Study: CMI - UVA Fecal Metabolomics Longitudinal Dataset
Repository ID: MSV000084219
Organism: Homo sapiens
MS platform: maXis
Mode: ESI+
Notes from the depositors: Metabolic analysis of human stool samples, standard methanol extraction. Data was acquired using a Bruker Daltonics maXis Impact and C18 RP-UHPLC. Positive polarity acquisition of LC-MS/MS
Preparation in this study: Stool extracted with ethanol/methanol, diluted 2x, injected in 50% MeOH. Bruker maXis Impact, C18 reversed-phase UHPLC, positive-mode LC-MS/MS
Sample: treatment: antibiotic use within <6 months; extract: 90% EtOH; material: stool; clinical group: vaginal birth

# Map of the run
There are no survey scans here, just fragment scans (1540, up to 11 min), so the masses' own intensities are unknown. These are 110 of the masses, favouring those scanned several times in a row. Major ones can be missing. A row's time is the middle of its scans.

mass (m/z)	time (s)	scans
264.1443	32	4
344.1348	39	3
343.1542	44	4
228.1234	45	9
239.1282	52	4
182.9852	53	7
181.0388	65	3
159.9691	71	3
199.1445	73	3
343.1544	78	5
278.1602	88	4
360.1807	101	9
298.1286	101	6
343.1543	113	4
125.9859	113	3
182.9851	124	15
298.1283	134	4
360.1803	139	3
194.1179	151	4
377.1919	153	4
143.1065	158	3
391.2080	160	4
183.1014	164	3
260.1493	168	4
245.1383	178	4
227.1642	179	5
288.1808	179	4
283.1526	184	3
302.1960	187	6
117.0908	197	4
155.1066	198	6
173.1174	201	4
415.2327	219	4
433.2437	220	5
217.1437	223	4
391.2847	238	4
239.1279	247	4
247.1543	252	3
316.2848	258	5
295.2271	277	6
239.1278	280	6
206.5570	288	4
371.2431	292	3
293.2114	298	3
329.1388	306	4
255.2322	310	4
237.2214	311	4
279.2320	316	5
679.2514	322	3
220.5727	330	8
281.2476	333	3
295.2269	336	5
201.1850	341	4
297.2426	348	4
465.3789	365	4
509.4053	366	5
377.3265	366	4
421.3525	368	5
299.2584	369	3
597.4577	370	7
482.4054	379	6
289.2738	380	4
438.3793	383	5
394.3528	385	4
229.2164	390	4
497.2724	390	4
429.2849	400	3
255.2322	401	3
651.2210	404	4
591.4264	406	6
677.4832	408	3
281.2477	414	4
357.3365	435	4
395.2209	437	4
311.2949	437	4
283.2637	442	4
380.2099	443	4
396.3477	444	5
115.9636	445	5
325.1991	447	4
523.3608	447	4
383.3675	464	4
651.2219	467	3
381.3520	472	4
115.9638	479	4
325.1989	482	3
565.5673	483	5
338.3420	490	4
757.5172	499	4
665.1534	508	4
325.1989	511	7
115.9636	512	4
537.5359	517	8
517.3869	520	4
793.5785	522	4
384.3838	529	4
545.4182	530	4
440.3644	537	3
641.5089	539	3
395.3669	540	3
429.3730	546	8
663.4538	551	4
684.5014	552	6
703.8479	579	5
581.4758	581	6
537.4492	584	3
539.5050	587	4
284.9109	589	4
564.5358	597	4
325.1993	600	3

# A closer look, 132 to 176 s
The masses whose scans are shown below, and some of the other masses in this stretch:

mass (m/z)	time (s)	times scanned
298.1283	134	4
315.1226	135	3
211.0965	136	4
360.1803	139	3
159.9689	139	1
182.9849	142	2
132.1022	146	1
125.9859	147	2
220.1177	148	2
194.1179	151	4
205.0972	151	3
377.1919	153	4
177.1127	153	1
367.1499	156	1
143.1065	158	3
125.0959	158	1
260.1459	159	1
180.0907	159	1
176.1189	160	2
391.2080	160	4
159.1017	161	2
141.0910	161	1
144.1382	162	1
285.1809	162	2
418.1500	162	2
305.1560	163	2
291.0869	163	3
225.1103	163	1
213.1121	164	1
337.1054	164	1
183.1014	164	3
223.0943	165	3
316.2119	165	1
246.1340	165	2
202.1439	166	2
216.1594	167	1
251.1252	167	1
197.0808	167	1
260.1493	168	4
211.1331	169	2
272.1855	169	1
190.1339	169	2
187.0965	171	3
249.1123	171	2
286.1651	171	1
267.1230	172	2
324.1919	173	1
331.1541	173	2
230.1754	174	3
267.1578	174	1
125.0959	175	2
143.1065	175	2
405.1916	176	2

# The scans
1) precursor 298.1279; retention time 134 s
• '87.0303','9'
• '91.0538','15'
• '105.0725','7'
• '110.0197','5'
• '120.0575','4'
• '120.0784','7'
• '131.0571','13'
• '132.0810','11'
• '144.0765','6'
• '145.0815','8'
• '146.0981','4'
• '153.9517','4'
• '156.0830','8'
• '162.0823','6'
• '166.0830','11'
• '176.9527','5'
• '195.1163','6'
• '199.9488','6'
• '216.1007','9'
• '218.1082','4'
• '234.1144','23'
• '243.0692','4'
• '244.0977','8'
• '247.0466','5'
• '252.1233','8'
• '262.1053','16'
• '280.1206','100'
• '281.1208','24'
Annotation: Neutral losses: 2 H2O to 262.1053. The ion is C14H20NO6+. A better scan would help confirm this.

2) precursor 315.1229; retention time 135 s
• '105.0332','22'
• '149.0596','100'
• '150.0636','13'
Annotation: [M+H]+ of C18H18O5, probably Diethylene glycol dibenzoate, O=C(OCCOCCOC(=O)c1ccccc1)c1ccccc1.
Structure candidates for C18H18O5 [M+H]+, most likely first: Diethylene glycol dibenzoate, O=C(OCCOCCOC(=O)c1ccccc1)c1ccccc1 (84%); not listed (16%)

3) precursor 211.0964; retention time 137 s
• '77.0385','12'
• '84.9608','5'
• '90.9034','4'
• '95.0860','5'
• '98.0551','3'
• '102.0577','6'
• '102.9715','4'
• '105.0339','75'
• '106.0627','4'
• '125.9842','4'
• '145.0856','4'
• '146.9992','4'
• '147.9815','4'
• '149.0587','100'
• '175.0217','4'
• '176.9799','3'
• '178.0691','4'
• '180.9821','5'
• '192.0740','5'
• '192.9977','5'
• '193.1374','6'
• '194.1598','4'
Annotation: [M+H]+ of C11H14O4, probably 2-(2-Hydroxyethoxy)ethyl benzoate, O=C(OCCOCCO)c1ccccc1. A better scan would help confirm this.
Structure candidates for C11H14O4 [M+H]+, most likely first: 2-(2-Hydroxyethoxy)ethyl benzoate, O=C(OCCOCCO)c1ccccc1 (71%); not listed (29%)

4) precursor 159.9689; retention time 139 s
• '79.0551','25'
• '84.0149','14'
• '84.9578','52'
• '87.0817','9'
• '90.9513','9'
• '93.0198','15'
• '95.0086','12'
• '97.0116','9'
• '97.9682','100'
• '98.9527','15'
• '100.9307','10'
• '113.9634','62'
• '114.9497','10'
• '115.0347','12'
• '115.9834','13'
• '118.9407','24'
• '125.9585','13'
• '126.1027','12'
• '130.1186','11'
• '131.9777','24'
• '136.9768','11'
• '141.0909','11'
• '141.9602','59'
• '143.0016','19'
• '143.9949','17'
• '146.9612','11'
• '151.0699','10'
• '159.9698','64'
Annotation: Likely inorganic or metal-containing ion. A better scan would help confirm this.

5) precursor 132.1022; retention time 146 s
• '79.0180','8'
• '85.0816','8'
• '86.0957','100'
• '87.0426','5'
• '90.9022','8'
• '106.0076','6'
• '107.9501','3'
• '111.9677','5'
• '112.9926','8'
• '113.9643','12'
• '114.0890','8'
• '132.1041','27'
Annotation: Neutral losses: CH2O2 to 86.0957. Likely formula C6H13NO2 ([M+H]+, ion C6H14NO2+). Class: Carboxylic acids and derivatives. A better scan would help confirm this.
Structure candidates for C6H13NO2 [M+H]+, most likely first: Leucine, CC(C)CC(N)C(=O)O (41%); Isoleucine, CCC(C)C(N)C(=O)O (9%); not listed (50%)

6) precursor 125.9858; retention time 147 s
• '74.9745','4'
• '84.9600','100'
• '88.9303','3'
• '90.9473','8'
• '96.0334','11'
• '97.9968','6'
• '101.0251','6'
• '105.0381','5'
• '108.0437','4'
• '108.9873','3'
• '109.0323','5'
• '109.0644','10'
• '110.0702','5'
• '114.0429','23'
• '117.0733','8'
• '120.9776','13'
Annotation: Likely inorganic or metal-containing ion. A better scan would help confirm this.

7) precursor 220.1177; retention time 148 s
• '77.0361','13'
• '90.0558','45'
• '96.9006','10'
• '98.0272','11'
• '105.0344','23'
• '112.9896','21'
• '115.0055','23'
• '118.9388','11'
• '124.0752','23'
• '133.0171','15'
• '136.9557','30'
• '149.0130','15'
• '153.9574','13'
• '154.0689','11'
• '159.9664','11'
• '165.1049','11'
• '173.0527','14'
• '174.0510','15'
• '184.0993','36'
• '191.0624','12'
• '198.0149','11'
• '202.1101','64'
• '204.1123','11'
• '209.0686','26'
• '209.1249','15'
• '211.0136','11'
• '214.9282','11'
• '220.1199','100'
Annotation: Unknown.

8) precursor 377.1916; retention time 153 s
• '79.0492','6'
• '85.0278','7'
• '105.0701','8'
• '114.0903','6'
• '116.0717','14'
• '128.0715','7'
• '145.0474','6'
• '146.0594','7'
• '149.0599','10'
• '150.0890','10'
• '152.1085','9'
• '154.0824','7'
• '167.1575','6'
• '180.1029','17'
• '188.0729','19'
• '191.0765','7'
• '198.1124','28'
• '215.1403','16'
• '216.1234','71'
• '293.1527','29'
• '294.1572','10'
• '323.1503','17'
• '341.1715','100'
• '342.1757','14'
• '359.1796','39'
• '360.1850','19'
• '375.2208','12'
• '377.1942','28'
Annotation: Neutral losses: H2O to 359.1796. Best ion formula, uncertain: C16H29N2O8+. A better scan would help confirm this.

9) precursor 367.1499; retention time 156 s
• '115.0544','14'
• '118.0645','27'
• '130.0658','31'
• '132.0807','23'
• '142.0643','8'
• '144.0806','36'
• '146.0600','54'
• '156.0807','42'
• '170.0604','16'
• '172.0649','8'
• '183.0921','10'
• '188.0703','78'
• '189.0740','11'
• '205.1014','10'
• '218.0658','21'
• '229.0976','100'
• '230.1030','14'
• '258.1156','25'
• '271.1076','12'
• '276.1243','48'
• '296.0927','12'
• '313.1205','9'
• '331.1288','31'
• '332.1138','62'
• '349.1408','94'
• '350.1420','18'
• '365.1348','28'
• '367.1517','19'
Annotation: Neutral losses: 2 H2O to 331.1288. [M+H]+ of C17H22N2O7; probably 1-beta-D-Glucopyranosyl-L-tryptophan, NC(Cc1cn(C2OC(CO)C(O)C(O)C2O)c2ccccc12)C(=O)O or a near isomer.

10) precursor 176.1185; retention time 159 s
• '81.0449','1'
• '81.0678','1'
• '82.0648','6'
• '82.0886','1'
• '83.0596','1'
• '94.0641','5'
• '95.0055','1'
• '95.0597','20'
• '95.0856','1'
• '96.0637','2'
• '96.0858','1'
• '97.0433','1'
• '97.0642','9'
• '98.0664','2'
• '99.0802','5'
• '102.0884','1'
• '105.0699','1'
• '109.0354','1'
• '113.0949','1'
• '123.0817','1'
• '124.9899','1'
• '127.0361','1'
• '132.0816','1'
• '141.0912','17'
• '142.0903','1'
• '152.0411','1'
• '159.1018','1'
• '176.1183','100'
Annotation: Likely formula C10H13N3 ([M+H]+, ion C10H14N3+). A better scan would help confirm this.

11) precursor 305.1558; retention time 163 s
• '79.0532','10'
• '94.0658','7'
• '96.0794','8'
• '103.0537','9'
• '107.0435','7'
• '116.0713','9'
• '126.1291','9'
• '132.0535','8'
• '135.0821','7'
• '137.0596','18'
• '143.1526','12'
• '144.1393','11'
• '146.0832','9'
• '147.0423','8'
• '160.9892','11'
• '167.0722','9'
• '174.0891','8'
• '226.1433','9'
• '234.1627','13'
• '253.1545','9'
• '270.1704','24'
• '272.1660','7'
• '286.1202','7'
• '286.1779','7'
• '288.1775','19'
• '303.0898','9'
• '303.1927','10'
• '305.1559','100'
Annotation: Low-mass fragments fit 137.0596 C8H9O2+, 103.0537 C8H7+.

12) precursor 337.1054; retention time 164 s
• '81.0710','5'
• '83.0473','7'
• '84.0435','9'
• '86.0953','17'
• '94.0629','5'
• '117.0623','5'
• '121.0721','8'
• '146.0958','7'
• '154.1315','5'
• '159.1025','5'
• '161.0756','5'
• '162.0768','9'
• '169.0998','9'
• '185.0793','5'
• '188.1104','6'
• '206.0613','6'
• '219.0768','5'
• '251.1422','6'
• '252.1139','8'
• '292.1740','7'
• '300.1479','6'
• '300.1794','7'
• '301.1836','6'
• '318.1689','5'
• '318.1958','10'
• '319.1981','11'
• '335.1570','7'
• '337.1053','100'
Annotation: Low-mass fragments fit 162.0768 C7H8N5+, 146.0958 C10H12N+.

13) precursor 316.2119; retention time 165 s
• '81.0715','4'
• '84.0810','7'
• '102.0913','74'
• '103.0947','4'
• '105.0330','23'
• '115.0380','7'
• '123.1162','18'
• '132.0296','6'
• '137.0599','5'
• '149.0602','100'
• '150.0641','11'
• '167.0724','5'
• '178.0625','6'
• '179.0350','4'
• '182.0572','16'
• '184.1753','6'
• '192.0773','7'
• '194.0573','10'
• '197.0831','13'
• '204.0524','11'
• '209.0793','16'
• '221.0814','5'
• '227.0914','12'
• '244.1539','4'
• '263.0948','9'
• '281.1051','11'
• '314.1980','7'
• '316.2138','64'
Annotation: Low-mass fragments fit 123.1162 C9H15+, 105.0330 C7H5O+, 102.0913 C5H12NO+, 84.0810 C5H10N+. Commonly read as 105.0330 (benzoyl), though other structures fit.

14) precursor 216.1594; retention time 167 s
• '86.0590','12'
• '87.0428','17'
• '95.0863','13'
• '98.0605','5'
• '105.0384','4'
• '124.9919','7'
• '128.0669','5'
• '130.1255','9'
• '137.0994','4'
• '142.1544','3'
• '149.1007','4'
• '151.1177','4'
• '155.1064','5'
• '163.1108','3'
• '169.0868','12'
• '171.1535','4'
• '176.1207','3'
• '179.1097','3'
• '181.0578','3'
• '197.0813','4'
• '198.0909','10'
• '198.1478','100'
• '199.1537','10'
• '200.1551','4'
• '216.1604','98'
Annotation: Neutral losses: H2O to 198.1478. Likely formula C11H21NO3 ([M+H]+, ion C11H22NO3+). A better scan would help confirm this.

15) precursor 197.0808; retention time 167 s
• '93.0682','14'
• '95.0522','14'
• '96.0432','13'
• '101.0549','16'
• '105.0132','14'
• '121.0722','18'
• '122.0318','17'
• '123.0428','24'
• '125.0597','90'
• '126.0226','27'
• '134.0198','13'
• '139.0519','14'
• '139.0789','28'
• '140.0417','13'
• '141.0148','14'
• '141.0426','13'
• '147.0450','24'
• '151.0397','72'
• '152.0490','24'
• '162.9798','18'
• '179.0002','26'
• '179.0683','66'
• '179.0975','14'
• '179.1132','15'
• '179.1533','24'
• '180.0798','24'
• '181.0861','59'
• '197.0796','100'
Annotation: Neutral losses: C2H6O to 151.0397. The ion is C10H13O4+.

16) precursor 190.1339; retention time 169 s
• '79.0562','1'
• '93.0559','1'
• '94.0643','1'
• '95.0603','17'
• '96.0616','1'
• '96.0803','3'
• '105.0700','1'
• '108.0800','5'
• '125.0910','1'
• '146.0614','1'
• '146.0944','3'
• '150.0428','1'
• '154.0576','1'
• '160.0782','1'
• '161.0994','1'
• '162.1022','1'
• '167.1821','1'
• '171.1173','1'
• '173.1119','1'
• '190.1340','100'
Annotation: Best ion formula, uncertain: C11H16N3+. The call may need more than this one scan.
Structure candidates for C11H15N3 [M+H]+, most likely first: 5-[2-(2,5-dimethylpyrrol-1-yl)ethyl]-1H-imidazole, Cc1ccc(C)n1CCc1cnc[nH]1 (30%); not listed (70%)

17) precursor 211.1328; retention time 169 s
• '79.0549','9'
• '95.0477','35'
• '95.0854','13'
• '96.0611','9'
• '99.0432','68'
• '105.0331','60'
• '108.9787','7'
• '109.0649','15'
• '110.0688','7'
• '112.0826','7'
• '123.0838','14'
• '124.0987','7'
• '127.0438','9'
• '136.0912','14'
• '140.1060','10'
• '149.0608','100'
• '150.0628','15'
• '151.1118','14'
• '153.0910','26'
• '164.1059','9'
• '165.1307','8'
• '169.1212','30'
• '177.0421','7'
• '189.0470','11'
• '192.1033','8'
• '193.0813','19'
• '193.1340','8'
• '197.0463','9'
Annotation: Neutral losses: C2H2O to 169.1212, C2H4O2 to 151.1118. Likely formula C12H18O3 ([M+H]+, ion C12H19O3+). A better scan would help confirm this.

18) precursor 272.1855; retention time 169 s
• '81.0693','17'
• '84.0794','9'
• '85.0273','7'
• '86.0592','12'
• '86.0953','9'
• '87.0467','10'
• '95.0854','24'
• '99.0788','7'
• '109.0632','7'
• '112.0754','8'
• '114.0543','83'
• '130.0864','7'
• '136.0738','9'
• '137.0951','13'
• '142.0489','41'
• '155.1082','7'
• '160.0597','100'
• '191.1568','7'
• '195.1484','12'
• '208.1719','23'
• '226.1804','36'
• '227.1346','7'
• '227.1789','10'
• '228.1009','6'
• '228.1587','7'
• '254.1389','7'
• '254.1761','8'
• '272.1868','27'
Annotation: Neutral losses: CH2O2 to 226.1804. Likely formula C14H25NO4 ([M+H]+, ion C14H26NO4+). Class: Carboxylic acids and derivatives.

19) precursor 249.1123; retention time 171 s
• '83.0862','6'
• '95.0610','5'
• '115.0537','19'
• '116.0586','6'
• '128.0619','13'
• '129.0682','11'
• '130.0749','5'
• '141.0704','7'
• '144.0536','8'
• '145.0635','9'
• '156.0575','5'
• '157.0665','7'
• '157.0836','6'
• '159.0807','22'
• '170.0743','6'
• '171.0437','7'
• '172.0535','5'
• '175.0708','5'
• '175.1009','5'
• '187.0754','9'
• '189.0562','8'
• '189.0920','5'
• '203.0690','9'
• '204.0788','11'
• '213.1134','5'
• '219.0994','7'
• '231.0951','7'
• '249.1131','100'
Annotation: Neutral losses: C2H6O to 203.0690, C2H4O2 to 189.0920. The ion is C14H17O4+. A better scan would help confirm this.

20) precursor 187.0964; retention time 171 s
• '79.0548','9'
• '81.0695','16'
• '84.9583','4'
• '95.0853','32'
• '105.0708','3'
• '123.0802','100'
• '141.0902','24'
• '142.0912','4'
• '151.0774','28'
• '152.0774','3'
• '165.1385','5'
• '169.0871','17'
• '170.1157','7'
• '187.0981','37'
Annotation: Neutral losses: CH2O2 to 141.0902, CH2O2 + H2O to 123.0802. Likely formula C9H14O4 ([M+H]+, ion C9H15O4+).

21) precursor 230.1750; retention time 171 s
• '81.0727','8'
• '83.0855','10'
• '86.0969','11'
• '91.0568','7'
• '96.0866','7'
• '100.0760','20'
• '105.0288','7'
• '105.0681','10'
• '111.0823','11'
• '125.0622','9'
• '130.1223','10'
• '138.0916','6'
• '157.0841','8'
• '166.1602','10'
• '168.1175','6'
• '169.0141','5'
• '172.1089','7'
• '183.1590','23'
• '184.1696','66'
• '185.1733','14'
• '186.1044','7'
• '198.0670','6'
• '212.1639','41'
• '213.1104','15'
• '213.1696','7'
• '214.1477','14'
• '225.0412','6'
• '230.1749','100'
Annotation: Neutral losses: H2O to 212.1639, CH2O2 to 184.1696. Likely formula C12H23NO3 ([M+H]+, ion C12H24NO3+).

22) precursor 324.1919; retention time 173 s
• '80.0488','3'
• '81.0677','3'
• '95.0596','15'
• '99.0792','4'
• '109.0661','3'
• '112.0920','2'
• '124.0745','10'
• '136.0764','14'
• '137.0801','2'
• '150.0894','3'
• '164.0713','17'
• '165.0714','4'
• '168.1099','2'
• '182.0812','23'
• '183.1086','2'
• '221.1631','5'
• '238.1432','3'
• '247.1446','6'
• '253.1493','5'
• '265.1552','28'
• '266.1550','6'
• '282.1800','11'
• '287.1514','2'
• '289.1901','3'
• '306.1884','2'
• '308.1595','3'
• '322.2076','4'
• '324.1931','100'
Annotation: Neutral losses: C2H2O to 282.1800. Best ion formula, uncertain: C16H26N3O4+.

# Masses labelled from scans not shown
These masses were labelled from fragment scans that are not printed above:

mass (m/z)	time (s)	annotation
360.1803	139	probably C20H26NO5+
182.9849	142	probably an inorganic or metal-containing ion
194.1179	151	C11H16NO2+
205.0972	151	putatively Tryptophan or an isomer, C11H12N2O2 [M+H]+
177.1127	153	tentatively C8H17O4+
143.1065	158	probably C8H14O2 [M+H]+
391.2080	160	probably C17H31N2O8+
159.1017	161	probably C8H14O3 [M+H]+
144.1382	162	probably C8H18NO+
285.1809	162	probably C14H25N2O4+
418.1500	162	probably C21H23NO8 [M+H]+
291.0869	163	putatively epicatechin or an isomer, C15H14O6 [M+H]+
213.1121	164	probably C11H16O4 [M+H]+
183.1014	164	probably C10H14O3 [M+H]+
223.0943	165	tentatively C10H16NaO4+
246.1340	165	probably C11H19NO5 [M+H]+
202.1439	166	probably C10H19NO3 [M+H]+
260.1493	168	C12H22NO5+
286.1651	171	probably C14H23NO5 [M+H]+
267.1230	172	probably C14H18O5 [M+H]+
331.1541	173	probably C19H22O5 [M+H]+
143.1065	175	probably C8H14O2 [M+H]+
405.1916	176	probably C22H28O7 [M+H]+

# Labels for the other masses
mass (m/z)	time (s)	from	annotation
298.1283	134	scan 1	probably C14H20NO6+
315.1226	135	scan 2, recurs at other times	likely Diethylene glycol dibenzoate, C18H18O5 [M+H]+, usually a lab contaminant (perhaps background, or a peak's tail)
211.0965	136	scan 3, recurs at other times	likely 2-(2-Hydroxyethoxy)ethyl benzoate, C11H14O4 [M+H]+, usually a lab contaminant (perhaps background, or a peak's tail)
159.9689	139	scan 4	probably an inorganic or metal-containing ion
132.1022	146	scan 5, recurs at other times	probably C6H13NO2 [M+H]+ (perhaps background, or a peak's tail)
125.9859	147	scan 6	probably an inorganic or metal-containing ion
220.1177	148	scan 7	no label
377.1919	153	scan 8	tentatively C16H29N2O8+
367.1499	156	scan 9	likely 1-beta-D-Glucopyranosyl-L-tryptophan or an isomer, C17H22N2O7 [M+H]+
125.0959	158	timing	probably [M+H-H2O]+ of the molecule that gives 143.1065 (C8H14O2)
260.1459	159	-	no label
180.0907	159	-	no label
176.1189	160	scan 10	probably C10H13N3 [M+H]+
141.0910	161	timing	probably [M+H-H2O]+ of the molecule that gives 159.1017 (C8H14O3)
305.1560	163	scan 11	no label
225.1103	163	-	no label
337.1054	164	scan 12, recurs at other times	no label (perhaps background, or a peak's tail)
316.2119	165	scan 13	no label
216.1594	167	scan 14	probably C11H21NO3 [M+H]+
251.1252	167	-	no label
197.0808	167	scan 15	probably C10H13O4+
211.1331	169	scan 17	probably C12H18O3 [M+H]+
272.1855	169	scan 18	probably C14H25NO4 [M+H]+
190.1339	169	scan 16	tentatively C11H16N3+
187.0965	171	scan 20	probably C9H14O4 [M+H]+
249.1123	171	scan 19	probably C14H17O4+
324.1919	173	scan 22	tentatively C16H26N3O4+
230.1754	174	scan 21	probably C12H23NO3 [M+H]+
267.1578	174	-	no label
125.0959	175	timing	probably [M+H-H2O]+ of the molecule that gives 143.1065 (C8H14O2)

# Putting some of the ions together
- At 158 s, 2 masses probably come from one molecule, C8H14O2: 143.1065 [M+H]+ and 125.0959 [M+H-H2O]+.
- At 161 s, 2 masses probably come from one molecule, C8H14O3: 159.1017 [M+H]+ and 141.0910 [M+H-H2O]+.
- At 175 s, 2 masses probably come from one molecule, C8H14O2: 143.1065 [M+H]+ and 125.0959 [M+H-H2O]+.